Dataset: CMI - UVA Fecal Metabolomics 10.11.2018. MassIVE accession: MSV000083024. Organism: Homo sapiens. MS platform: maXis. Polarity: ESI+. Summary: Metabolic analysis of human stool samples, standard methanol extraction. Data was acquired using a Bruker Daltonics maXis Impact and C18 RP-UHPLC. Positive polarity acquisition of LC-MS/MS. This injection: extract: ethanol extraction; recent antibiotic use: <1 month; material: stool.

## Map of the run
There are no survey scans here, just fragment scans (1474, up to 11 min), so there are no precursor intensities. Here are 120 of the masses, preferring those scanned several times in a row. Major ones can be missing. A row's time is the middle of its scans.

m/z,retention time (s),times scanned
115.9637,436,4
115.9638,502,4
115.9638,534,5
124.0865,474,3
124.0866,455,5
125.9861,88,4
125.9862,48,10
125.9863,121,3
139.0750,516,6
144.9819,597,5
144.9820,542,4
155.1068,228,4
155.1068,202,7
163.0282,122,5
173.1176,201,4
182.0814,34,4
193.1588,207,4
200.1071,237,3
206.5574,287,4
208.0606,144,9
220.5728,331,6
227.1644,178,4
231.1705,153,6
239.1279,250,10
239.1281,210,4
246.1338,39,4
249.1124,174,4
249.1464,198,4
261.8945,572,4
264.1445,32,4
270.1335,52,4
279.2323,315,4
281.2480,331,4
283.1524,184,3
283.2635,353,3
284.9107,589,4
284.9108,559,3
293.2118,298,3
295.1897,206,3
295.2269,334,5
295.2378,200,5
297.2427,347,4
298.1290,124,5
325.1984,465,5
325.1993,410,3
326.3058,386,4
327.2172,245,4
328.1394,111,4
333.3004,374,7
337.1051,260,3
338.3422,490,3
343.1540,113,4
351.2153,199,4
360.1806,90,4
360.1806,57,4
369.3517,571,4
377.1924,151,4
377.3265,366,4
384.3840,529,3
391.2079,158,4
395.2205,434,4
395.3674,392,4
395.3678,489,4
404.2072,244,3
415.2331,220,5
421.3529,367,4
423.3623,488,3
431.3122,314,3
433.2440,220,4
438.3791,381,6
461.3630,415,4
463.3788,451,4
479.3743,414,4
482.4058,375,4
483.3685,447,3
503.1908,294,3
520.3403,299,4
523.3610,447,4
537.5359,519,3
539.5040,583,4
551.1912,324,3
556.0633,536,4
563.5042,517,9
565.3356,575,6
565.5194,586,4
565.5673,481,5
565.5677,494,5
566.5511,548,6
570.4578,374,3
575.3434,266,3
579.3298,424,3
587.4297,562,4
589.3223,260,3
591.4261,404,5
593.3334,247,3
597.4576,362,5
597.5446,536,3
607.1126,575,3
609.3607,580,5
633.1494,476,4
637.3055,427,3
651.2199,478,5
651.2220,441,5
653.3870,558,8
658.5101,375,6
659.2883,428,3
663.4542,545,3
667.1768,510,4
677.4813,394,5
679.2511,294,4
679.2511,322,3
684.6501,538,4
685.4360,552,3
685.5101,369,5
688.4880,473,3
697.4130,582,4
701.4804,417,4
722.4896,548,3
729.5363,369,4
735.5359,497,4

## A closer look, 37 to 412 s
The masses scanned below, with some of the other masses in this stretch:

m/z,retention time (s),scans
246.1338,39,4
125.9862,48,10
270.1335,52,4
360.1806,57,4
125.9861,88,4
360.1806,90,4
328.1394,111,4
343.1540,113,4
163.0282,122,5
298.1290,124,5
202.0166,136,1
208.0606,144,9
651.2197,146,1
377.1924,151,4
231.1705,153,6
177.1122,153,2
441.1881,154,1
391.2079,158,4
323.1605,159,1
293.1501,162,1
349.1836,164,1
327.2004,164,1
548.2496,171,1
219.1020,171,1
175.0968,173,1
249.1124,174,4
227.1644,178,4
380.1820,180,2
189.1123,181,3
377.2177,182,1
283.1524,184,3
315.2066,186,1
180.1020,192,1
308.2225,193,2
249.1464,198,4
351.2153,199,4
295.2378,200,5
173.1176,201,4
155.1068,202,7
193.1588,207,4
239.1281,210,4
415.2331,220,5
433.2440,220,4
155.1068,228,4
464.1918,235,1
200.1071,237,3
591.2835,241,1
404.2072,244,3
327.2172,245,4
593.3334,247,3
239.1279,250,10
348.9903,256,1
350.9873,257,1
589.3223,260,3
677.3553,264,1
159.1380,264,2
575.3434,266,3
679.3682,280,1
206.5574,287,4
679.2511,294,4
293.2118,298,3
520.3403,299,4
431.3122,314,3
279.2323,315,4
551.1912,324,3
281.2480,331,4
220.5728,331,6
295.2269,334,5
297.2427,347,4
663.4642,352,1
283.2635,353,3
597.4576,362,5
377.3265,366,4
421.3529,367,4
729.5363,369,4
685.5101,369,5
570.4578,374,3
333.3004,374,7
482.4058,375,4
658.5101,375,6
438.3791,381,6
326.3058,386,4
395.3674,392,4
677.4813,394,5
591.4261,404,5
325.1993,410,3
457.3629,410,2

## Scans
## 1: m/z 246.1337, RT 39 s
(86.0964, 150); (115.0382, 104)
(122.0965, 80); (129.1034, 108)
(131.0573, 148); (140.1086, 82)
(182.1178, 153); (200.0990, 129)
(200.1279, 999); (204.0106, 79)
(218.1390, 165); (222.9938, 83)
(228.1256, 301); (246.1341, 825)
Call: Composition C11H20NO5+; not identified further. (p = 0.96). Class: Carboxylic acids and derivatives.
Peak formulas, by exact mass: 86.0964 C5H12N+ (C6H8O5 lost); 115.0382 C5H7O3+ (C6H13NO2 lost); 122.0965 C8H12N+ (C3H8O5 lost); 182.1178 C10H16NO2+ (CH2O2 + H2O lost); 200.1279 C10H18NO3+ (CH2O2 lost); 218.1390 C10H20NO4+ (CO lost); 246.1341 precursor

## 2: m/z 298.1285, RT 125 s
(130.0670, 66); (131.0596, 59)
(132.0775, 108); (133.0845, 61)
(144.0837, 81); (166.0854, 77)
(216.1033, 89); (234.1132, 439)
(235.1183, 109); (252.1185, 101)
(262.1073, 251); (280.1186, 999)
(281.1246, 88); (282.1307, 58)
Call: Likely formula C14H19NO6 ([M+H]+, ion C14H20NO6+). (p = 0.92). Class: Carboxylic acids and derivatives.
Peak formulas, by exact mass: 166.0854 C9H12NO2+ (C5H8O4 lost); 234.1132 C13H16NO3+ (CH2O2 + H2O lost); 262.1073 C14H16NO4+ (2 H2O lost); 280.1186 C14H18NO5+ (H2O lost)
Candidates for C14H19NO6 [M+H]+, with the chance of each: O=C(O)C(Cc1ccccc1)NCC1(O)OCC(O)C1O (0.24); O=C(O)C(Cc1ccccc1)NCC(=O)C(O)C(O)CO (0.19); not listed (0.57)

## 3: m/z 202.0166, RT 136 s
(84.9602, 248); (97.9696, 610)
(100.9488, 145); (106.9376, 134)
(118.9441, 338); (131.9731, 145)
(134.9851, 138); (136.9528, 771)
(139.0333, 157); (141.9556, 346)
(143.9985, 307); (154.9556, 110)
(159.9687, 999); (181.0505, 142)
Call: Reads as inorganic or metal-containing ion. (p = 0.65)

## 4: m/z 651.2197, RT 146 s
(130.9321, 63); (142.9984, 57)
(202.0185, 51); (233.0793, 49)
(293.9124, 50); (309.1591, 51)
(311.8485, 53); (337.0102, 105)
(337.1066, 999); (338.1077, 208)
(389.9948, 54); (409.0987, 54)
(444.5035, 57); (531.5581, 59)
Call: Diethylene glycol dibenzoate, O=C(OCCOCCOC(=O)c1ccccc1)c1ccccc1; C18H18O5, [2M+Na]+. No standard was run. (p = 0.91). Class: Benzene and substituted derivatives. This ion alone may not settle the call.
Peak formulas, by exact mass: 337.1066 C20H17O5+

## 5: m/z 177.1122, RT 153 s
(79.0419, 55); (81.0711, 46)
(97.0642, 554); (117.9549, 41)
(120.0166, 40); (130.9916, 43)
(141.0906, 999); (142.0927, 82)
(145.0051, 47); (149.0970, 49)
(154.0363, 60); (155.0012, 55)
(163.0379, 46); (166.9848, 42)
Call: Composition C8H17O4+; not identified further. Possibly formed in the source. (p = 0.98).
Peak formulas, by exact mass: 97.0642 C6H9O+; 141.0906 C8H13O2+ (2 H2O lost)

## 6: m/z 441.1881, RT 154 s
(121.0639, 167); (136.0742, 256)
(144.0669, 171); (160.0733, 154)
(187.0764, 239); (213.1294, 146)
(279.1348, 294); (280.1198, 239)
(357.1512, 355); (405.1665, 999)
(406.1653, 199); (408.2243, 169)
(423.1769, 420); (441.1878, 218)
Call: Tentative composition C21H25N6O5+. (p = 0.77).
Peak formulas, by exact mass: 121.0639 C8H9O+; 136.0742 C6H8N4+•; 279.1348 C15H15N6+ (C6H10O5 lost); 280.1198 C15H14N5O+ (C6H11NO4 lost); 405.1665 C21H21N6O3+ (2 H2O lost); 423.1769 C21H23N6O4+ (H2O lost); 441.1878 precursor

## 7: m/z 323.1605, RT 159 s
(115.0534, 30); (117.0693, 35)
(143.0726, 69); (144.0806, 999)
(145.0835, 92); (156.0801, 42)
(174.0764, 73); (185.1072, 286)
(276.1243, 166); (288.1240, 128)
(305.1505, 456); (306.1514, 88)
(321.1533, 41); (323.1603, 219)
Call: Likely formula C16H22N2O5 ([M+H]+, ion C16H23N2O5+). (p = 0.96).
Peak formulas, by exact mass: 144.0806 C10H10N+ (C6H13NO5 lost); 156.0801 C11H10N+ (C5H13NO5 lost); 174.0764 C7H12NO4+ (C9H11NO lost); 185.1072 C12H13N2+ (C4H10O5 lost); 288.1240 C16H18NO4+ (H2O + NH3 lost); 305.1505 C16H21N2O4+ (H2O lost)
Candidates for C16H22N2O5 [M+H]+, with the chance of each: OCC1OC(O)C(NCCc2c[nH]c3ccccc23)C(O)C1O (in silico) (0.07); NCCc1cn(C2OC(CO)C(O)C(O)C2O)c2ccccc12 (0.06); OCC1OC(NCCc2c[nH]c3ccccc23)C(O)C(O)C1O (in silico) (0.03); not listed (0.84)

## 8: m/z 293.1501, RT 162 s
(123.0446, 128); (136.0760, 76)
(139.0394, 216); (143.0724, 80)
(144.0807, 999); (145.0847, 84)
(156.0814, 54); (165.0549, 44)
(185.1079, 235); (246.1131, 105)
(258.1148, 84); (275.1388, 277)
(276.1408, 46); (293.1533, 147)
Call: Likely formula C15H20N2O4 ([M+H]+, ion C15H21N2O4+). (p = 0.86).
Peak formulas, by exact mass: 123.0446 C7H7O2+ (C8H14N2O2 lost); 136.0760 C8H10NO+ (C7H11NO3 lost); 139.0394 C7H7O3+ (C8H14N2O lost); 144.0807 C10H10N+ (C5H11NO4 lost); 156.0814 C11H10N+ (C4H11NO4 lost); 165.0549 C9H9O3+ (C6H12N2O lost); 185.1079 C12H13N2+ (C3H8O4 lost); 246.1131 C14H16NO3+ (CH5NO lost); 275.1388 C15H19N2O3+ (H2O lost)

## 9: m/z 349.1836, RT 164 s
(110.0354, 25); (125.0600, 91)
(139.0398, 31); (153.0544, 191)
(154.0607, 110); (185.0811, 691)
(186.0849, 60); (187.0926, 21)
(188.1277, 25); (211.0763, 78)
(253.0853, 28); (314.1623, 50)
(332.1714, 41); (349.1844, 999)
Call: [M+Na]+ of C14H30O8, probably heptaethylene glycol, OCCOCCOCCOCCOCCOCCOCCO. (p = 0.83). Class: Organooxygen compounds. This ion alone may not settle the call.
Peak formulas, by exact mass: 125.0600 C7H9O2+; 139.0398 C7H7O3+; 153.0544 C8H9O3+; 185.0811 C9H13O4+; 349.1844 precursor

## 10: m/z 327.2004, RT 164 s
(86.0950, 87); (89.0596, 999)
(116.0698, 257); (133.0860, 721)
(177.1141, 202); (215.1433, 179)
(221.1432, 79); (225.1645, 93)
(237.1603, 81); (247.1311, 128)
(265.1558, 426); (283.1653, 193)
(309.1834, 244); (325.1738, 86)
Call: Comes out with scan 9, and together they fit one molecule, C14H30O8, as [M+Na]+ there and [M+H]+ here. Without that clue: Fragments with one fitting formula: 133.0860 C6H13O3+, 116.0698 C5H10NO2+, 89.0596 C4H9O2+. Commonly read as 133.0860 (polyethylene glycol unit), 89.0596 (polyethylene glycol unit), though other structures fit.

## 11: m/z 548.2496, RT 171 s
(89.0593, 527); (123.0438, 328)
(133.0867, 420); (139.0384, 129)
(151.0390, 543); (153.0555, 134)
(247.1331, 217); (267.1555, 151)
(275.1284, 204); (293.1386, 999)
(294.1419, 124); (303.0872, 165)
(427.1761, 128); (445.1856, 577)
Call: Likely formula C28H34O10 ([M+NH4]+, ion C28H38NO10+). (p = 0.90).
Peak formulas, by exact mass: 89.0593 C4H9O2+; 123.0438 C7H7O2+; 133.0867 C6H13O3+; 139.0384 C7H7O3+; 151.0390 C8H7O3+; 247.1331 C15H19O3+; 275.1284 C16H19O4+; 293.1386 C16H21O5+; 303.0872 C16H15O6+; 427.1761 C24H27O7+ (C4H11NO3 lost); 445.1856 C24H29O8+ (C4H9NO2 lost)

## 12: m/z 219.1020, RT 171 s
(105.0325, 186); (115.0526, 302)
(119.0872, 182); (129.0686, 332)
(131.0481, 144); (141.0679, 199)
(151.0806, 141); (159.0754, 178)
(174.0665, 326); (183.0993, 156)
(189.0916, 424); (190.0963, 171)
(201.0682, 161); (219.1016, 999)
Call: Composition C13H15O3+; not identified further.

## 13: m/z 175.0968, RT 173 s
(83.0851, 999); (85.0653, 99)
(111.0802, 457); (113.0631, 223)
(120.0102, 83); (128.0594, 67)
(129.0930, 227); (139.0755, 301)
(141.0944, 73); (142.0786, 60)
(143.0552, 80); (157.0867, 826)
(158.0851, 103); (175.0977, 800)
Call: Likely formula C8H14O4 ([M+H]+, ion C8H15O4+). A better scan would help confirm this. (p = 0.89).
Peak formulas, by exact mass: 83.0851 C6H11+ (C2H4O4 lost); 85.0653 C5H9O+ (C3H6O3 lost); 111.0802 C7H11O+ (CH2O2 + H2O lost); 139.0755 C8H11O2+ (2 H2O lost); 157.0867 C8H13O3+ (H2O lost); 175.0977 precursor
Candidates for C8H14O4 [M+H]+, with the chance of each: Suberic acid, O=C(O)CCCCCCC(=O)O (0.23); 6-(1,2-dihydroxyethyl)-4-methyloxan-2-one, CC1CC(=O)OC(C(O)CO)C1 (0.03); not listed (0.74)

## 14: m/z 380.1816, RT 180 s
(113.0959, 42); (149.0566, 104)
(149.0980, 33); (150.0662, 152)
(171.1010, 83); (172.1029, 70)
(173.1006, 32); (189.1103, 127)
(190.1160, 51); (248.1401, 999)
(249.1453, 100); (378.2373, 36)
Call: [M+H]+ of C18H25N3O6, probably CCCCCC(=O)Cc1cnc2ccn(C3OC(CO)C(O)C3O)c(=O)n12. (p = 0.72). Class: Pyrimidine nucleosides.
Peak formulas, by exact mass: 113.0959 C7H13O+ from *CC(=O)CCCCC; 150.0662 C7H8N3O+; 171.1010 C9H15O3+
Candidates for C18H25N3O6 [M+H]+, with the chance of each: CCCCCC(=O)Cc1cnc2ccn(C3OC(CO)C(O)C3O)c(=O)n12 (0.72); not listed (0.28)

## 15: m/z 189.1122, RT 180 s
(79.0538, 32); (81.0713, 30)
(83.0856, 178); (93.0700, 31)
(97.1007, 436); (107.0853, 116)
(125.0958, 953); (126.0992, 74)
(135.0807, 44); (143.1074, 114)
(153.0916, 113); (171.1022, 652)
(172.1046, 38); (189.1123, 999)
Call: Level 2: Azelaic acid | C9H16O4 | [M+H]+ | O=C(O)CCCCCCCC(=O)O In shorthand, FA 9:1;O2. Compound class: Lipids and lipid-like molecules / Fatty Acyls.
Peak formulas, by exact mass: 83.0856 C6H11+ (C3H6O4 lost); 97.1007 C7H13+ (C2H4O4 lost); 107.0853 C8H11+; 125.0958 C8H13O+ (CH2O2 + H2O lost); 135.0807 C9H11O+ (3 H2O lost); 143.1074 C8H15O2+ (CH2O2 lost); 153.0916 C9H13O2+ (2 H2O lost); 171.1022 C9H15O3+ (H2O lost); 189.1123 precursor

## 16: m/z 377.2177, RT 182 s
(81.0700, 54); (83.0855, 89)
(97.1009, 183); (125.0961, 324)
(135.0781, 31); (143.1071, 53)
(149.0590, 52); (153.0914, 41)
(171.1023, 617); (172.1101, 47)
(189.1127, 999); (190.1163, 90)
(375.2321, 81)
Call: Elutes with scan 15, and together they fit one molecule, C9H16O4, as [M+H]+ there and [2M+H]+ here. The ion is then C18H33O8+.
Peak formulas, by exact mass: 81.0700 C6H9+; 83.0855 C6H11+; 97.1009 C7H13+; 125.0961 C8H13O+; 143.1071 C8H15O2+; 149.0590 C9H9O2+; 153.0914 C9H13O2+; 171.1023 C9H15O3+; 189.1127 C9H17O4+ (C9H16O4 lost)

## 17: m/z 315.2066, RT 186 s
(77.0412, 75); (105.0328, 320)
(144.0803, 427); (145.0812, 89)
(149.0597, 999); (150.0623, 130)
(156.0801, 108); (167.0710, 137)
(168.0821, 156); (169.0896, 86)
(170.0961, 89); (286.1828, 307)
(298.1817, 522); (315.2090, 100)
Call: Tentative composition C19H27N2O2+. (p = 0.58).
Peak formulas, by exact mass: 105.0328 C7H5O+; 144.0803 C10H10N+ (C9H17NO2 lost); 149.0597 C9H9O2+ (C10H18N2 lost); 156.0801 C11H10N+ (C8H17NO2 lost); 170.0961 C12H12N+ (C7H15NO2 lost); 315.2090 precursor

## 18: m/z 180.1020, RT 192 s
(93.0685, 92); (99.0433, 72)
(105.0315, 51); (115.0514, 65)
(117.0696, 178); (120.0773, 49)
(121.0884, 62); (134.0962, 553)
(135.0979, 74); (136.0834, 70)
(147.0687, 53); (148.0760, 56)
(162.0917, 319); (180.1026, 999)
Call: Composition C10H14NO2+; not identified further. (p = 1.00).
Peak formulas, by exact mass: 99.0433 C5H7O2+ (C5H7N lost); 117.0696 C9H9+ (CH5NO2 lost); 121.0884 C8H11N+•; 134.0962 C9H12N+ (CH2O2 lost); 148.0760 C9H10NO+ (CH4O lost); 162.0917 C10H12NO+ (H2O lost); 180.1026 precursor
Candidates for C10H13NO2 [M+H]+, with the chance of each: fusaric acid, CCCCc1ccc(C(=O)O)nc1 (0.07); CC(N)(Cc1ccccc1)C(=O)O (0.05); 2-ethyl-7-hydroxy-6,7-dihydro-5H-indolizin-3-one, CCC1=CC2=CC(O)CCN2C1=O (0.03); not listed (0.85)

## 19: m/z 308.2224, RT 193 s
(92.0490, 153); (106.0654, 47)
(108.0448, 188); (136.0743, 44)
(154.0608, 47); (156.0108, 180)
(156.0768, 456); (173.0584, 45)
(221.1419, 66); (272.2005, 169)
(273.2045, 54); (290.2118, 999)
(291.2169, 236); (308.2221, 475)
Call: Likely formula C18H29NO3 ([M+H]+, ion C18H30NO3+). (p = 0.90).
Peak formulas, by exact mass: 92.0490 C6H6N+; 106.0654 C7H8N+; 108.0448 C6H6NO+; 272.2005 C18H26NO+ (2 H2O lost); 290.2118 C18H28NO2+ (H2O lost); 308.2221 precursor

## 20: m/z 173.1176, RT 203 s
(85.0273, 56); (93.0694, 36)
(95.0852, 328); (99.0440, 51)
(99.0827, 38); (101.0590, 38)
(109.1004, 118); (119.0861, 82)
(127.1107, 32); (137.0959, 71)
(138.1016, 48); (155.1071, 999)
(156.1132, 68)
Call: Likely formula C9H16O3 ([M+H]+, ion C9H17O3+). (p = 0.96).
Peak formulas, by exact mass: 95.0852 C7H11+ (C2H6O3 lost); 99.0440 C5H7O2+ (C4H10O lost); 109.1004 C8H13+ (CH2O2 + H2O lost); 119.0861 C9H11+ (3 H2O lost); 137.0959 C9H13O+ (2 H2O lost); 155.1071 C9H15O2+ (H2O lost)
Candidates for C9H16O3 [M+H]+, with the chance of each: 4-oxononanoic acid, CCCCCC(=O)CCC(=O)O (0.20); 6-(2-hydroxybutyl)oxan-2-one, CCC(O)CC1CCCC(=O)O1 (0.06); not listed (0.74)

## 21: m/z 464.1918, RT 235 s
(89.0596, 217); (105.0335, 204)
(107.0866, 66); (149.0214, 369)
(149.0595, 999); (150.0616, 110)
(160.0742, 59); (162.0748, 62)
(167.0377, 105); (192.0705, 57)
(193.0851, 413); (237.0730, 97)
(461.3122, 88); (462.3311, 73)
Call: Tentative composition C23H30NO9+. This ion alone may not settle the call. (p = 0.60).
Peak formulas, by exact mass: 89.0596 C4H9O2+; 105.0335 C7H5O+; 149.0595 C9H9O2+; 193.0851 C11H13O3+

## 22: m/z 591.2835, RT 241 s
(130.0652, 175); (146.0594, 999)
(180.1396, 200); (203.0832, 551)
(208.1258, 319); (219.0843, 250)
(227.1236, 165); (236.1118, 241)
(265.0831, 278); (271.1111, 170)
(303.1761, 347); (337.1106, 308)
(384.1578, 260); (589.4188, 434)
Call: Fragments with one fitting formula: 130.0652 C9H8N+. Commonly read as 130.0652 (indole methylene), though other structures fit.

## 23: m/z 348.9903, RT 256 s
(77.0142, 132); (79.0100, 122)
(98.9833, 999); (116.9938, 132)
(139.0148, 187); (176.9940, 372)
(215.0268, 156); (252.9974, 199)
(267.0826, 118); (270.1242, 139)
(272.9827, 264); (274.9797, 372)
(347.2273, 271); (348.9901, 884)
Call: Tentative composition C9H18Cl3NaO4P+. A better scan would help confirm this.

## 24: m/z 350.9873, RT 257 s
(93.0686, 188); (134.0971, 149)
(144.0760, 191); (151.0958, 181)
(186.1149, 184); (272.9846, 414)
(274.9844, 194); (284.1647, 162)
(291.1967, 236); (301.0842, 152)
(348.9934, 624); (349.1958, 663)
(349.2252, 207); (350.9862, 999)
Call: Fragments with one fitting formula: 144.0760 C5H10N3O2+.

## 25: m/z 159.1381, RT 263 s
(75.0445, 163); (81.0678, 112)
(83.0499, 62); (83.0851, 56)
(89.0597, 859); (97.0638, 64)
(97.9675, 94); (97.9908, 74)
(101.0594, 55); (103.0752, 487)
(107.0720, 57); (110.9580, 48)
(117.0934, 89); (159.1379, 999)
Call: [M+H]+ of C9H18O2; best candidate, uncertain: Perlargonic acid, CCCCCCCCC(=O)O. (p = 0.58).
Peak formulas, by exact mass: 75.0445 C3H7O2+ (C6H12 lost); 83.0499 C5H7O+; 83.0851 C6H11+ (C3H8O2 lost); 97.0638 C6H9O+; 101.0594 C5H9O2+ (C4H10 lost); 103.0752 C5H11O2+ (C4H8 lost); 159.1379 precursor
Candidates for C9H18O2 [M+H]+, with the chance of each: Perlargonic acid, CCCCCCCCC(=O)O (0.58); Methyl n-octanoate, CCCCCCCC(=O)OC (0.18); 7-methyloctanoic acid, CC(C)CCCCCC(=O)O (0.05); not listed (0.19)

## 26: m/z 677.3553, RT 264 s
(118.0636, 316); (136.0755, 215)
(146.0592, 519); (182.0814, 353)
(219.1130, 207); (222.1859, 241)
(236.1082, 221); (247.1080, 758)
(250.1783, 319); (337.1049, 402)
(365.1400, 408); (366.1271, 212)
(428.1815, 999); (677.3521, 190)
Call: Fragments with one fitting formula: 136.0755 C8H10NO+. Commonly read as 136.0755 (tyrosine immonium), though other structures fit.

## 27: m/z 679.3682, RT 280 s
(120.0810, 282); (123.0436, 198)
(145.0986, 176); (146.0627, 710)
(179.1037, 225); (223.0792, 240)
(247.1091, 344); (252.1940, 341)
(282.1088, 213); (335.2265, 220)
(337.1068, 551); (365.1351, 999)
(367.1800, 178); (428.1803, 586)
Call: Fragments with one fitting formula: 120.0810 C8H10N+. Commonly read as 120.0810 (phenylalanine immonium), though other structures fit.

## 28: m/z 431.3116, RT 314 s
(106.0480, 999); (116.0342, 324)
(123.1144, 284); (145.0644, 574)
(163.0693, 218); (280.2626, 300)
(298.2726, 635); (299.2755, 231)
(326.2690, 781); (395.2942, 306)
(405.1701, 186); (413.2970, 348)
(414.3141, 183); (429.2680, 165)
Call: Tentative composition C22H43N2O6+. Some main peaks are unassigned, so the spectrum may be mixed.

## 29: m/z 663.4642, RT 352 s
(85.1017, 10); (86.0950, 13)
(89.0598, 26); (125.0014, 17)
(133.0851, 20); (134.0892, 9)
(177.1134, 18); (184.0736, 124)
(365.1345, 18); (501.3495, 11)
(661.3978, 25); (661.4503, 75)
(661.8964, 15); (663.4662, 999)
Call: Fragments with one fitting formula: 89.0598 C4H9O2+, 85.1017 C6H13+. Commonly read as 89.0598 (polyethylene glycol unit), though other structures fit.

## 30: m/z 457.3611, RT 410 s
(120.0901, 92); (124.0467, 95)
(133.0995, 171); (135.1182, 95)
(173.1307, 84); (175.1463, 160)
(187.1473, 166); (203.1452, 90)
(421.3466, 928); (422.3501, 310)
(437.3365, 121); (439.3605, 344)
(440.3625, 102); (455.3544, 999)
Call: Not annotated.

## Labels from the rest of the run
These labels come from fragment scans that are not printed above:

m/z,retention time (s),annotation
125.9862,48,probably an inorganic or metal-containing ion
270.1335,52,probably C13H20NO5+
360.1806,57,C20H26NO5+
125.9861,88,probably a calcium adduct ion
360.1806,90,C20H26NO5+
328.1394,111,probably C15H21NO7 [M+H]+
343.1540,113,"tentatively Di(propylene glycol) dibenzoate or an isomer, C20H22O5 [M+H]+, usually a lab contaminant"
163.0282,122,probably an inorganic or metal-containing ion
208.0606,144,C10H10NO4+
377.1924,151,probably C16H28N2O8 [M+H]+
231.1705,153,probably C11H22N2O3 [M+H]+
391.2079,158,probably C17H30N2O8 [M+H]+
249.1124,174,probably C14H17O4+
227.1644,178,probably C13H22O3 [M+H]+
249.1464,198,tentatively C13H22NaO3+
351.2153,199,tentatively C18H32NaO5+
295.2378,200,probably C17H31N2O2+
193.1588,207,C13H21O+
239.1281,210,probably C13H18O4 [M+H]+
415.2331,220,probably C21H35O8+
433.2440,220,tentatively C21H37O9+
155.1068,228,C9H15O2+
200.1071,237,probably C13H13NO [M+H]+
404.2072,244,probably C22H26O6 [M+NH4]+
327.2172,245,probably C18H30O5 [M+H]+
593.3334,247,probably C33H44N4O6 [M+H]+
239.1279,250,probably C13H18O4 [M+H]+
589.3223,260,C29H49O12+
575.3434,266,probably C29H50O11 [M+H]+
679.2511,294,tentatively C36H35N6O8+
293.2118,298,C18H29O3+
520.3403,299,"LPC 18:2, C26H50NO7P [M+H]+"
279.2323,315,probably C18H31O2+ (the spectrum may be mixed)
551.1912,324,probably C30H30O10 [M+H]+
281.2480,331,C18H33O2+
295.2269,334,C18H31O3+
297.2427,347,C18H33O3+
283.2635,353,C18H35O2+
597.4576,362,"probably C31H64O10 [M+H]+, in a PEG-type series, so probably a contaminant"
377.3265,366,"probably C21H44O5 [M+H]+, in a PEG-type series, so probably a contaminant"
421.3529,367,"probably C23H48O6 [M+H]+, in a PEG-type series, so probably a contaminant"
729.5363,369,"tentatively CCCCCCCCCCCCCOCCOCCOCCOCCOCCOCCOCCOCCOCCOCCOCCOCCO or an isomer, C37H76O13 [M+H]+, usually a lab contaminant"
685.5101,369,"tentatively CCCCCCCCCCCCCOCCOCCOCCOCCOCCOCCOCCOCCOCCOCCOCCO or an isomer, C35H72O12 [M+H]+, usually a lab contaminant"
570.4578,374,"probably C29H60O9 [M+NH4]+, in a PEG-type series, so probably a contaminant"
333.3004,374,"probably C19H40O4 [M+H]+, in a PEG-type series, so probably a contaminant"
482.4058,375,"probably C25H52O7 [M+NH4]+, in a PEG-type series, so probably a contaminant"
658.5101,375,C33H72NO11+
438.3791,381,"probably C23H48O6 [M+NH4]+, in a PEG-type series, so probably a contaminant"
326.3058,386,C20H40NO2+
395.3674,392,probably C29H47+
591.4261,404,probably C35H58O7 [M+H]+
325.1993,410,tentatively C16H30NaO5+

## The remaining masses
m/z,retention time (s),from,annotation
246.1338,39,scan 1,C11H20NO5+
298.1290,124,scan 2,probably C14H19NO6 [M+H]+
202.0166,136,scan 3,probably an inorganic or metal-containing ion
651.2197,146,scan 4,"likely Diethylene glycol dibenzoate, C18H18O5 [2M+Na]+, usually a lab contaminant"
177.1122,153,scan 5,C8H17O4+
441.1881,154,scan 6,tentatively C21H25N6O5+
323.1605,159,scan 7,probably C16H22N2O5 [M+H]+
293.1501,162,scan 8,probably C15H20N2O4 [M+H]+
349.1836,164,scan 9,"likely heptaethylene glycol, C14H30O8 [M+Na]+, usually a lab contaminant"
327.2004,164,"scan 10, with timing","probably [M+H]+ of the molecule that gives 349.1836 (likely heptaethylene glycol), usually a lab contaminant"
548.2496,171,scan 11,probably C28H34O10 [M+NH4]+
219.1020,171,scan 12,probably C13H15O3+
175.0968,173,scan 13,probably C8H14O4 [M+H]+
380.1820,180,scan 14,"likely CCCCCC(=O)Cc1cnc2ccn(C3OC(CO)C(O)C3O)c(=O)n12, C18H25N3O6 [M+H]+"
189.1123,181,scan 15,"putatively Azelaic acid, C9H16O4 [M+H]+"
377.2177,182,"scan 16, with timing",probably [2M+H]+ of the molecule that gives 189.1123 (putatively Azelaic acid)
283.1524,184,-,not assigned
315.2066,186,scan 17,tentatively C19H27N2O2+
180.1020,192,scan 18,C10H14NO2+
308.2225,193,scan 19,probably C18H29NO3 [M+H]+
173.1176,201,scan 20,probably C9H16O3 [M+H]+
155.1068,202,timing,probably [M+H-H2O]+ of the molecule that gives 173.1176 (C9H16O3)
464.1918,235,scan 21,tentatively C23H30NO9+
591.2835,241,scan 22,not assigned
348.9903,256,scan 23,tentatively C9H18Cl3NaO4P+
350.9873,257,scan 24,not assigned
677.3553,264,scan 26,not assigned
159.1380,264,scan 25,"tentatively Perlargonic acid, C9H18O2 [M+H]+"
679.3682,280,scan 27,not assigned
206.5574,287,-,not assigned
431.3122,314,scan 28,tentatively C22H43N2O6+ (the spectrum may be mixed)
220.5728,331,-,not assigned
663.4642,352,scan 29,not assigned
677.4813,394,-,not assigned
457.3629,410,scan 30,not assigned

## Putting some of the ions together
- At 164 s, 2 masses probably come from one molecule, likely heptaethylene glycol (C14H30O8), usually a lab contaminant: 349.1836 [M+Na]+ and 327.2004 [M+H]+.
- At 181 s, 2 masses probably come from one molecule, putatively Azelaic acid (C9H16O4): 189.1123 [M+H]+ and 377.2177 [2M+H]+.
- At 201 s, 2 masses probably come from one molecule, C9H16O3: 173.1176 [M+H]+ and 155.1068 [M+H-H2O]+.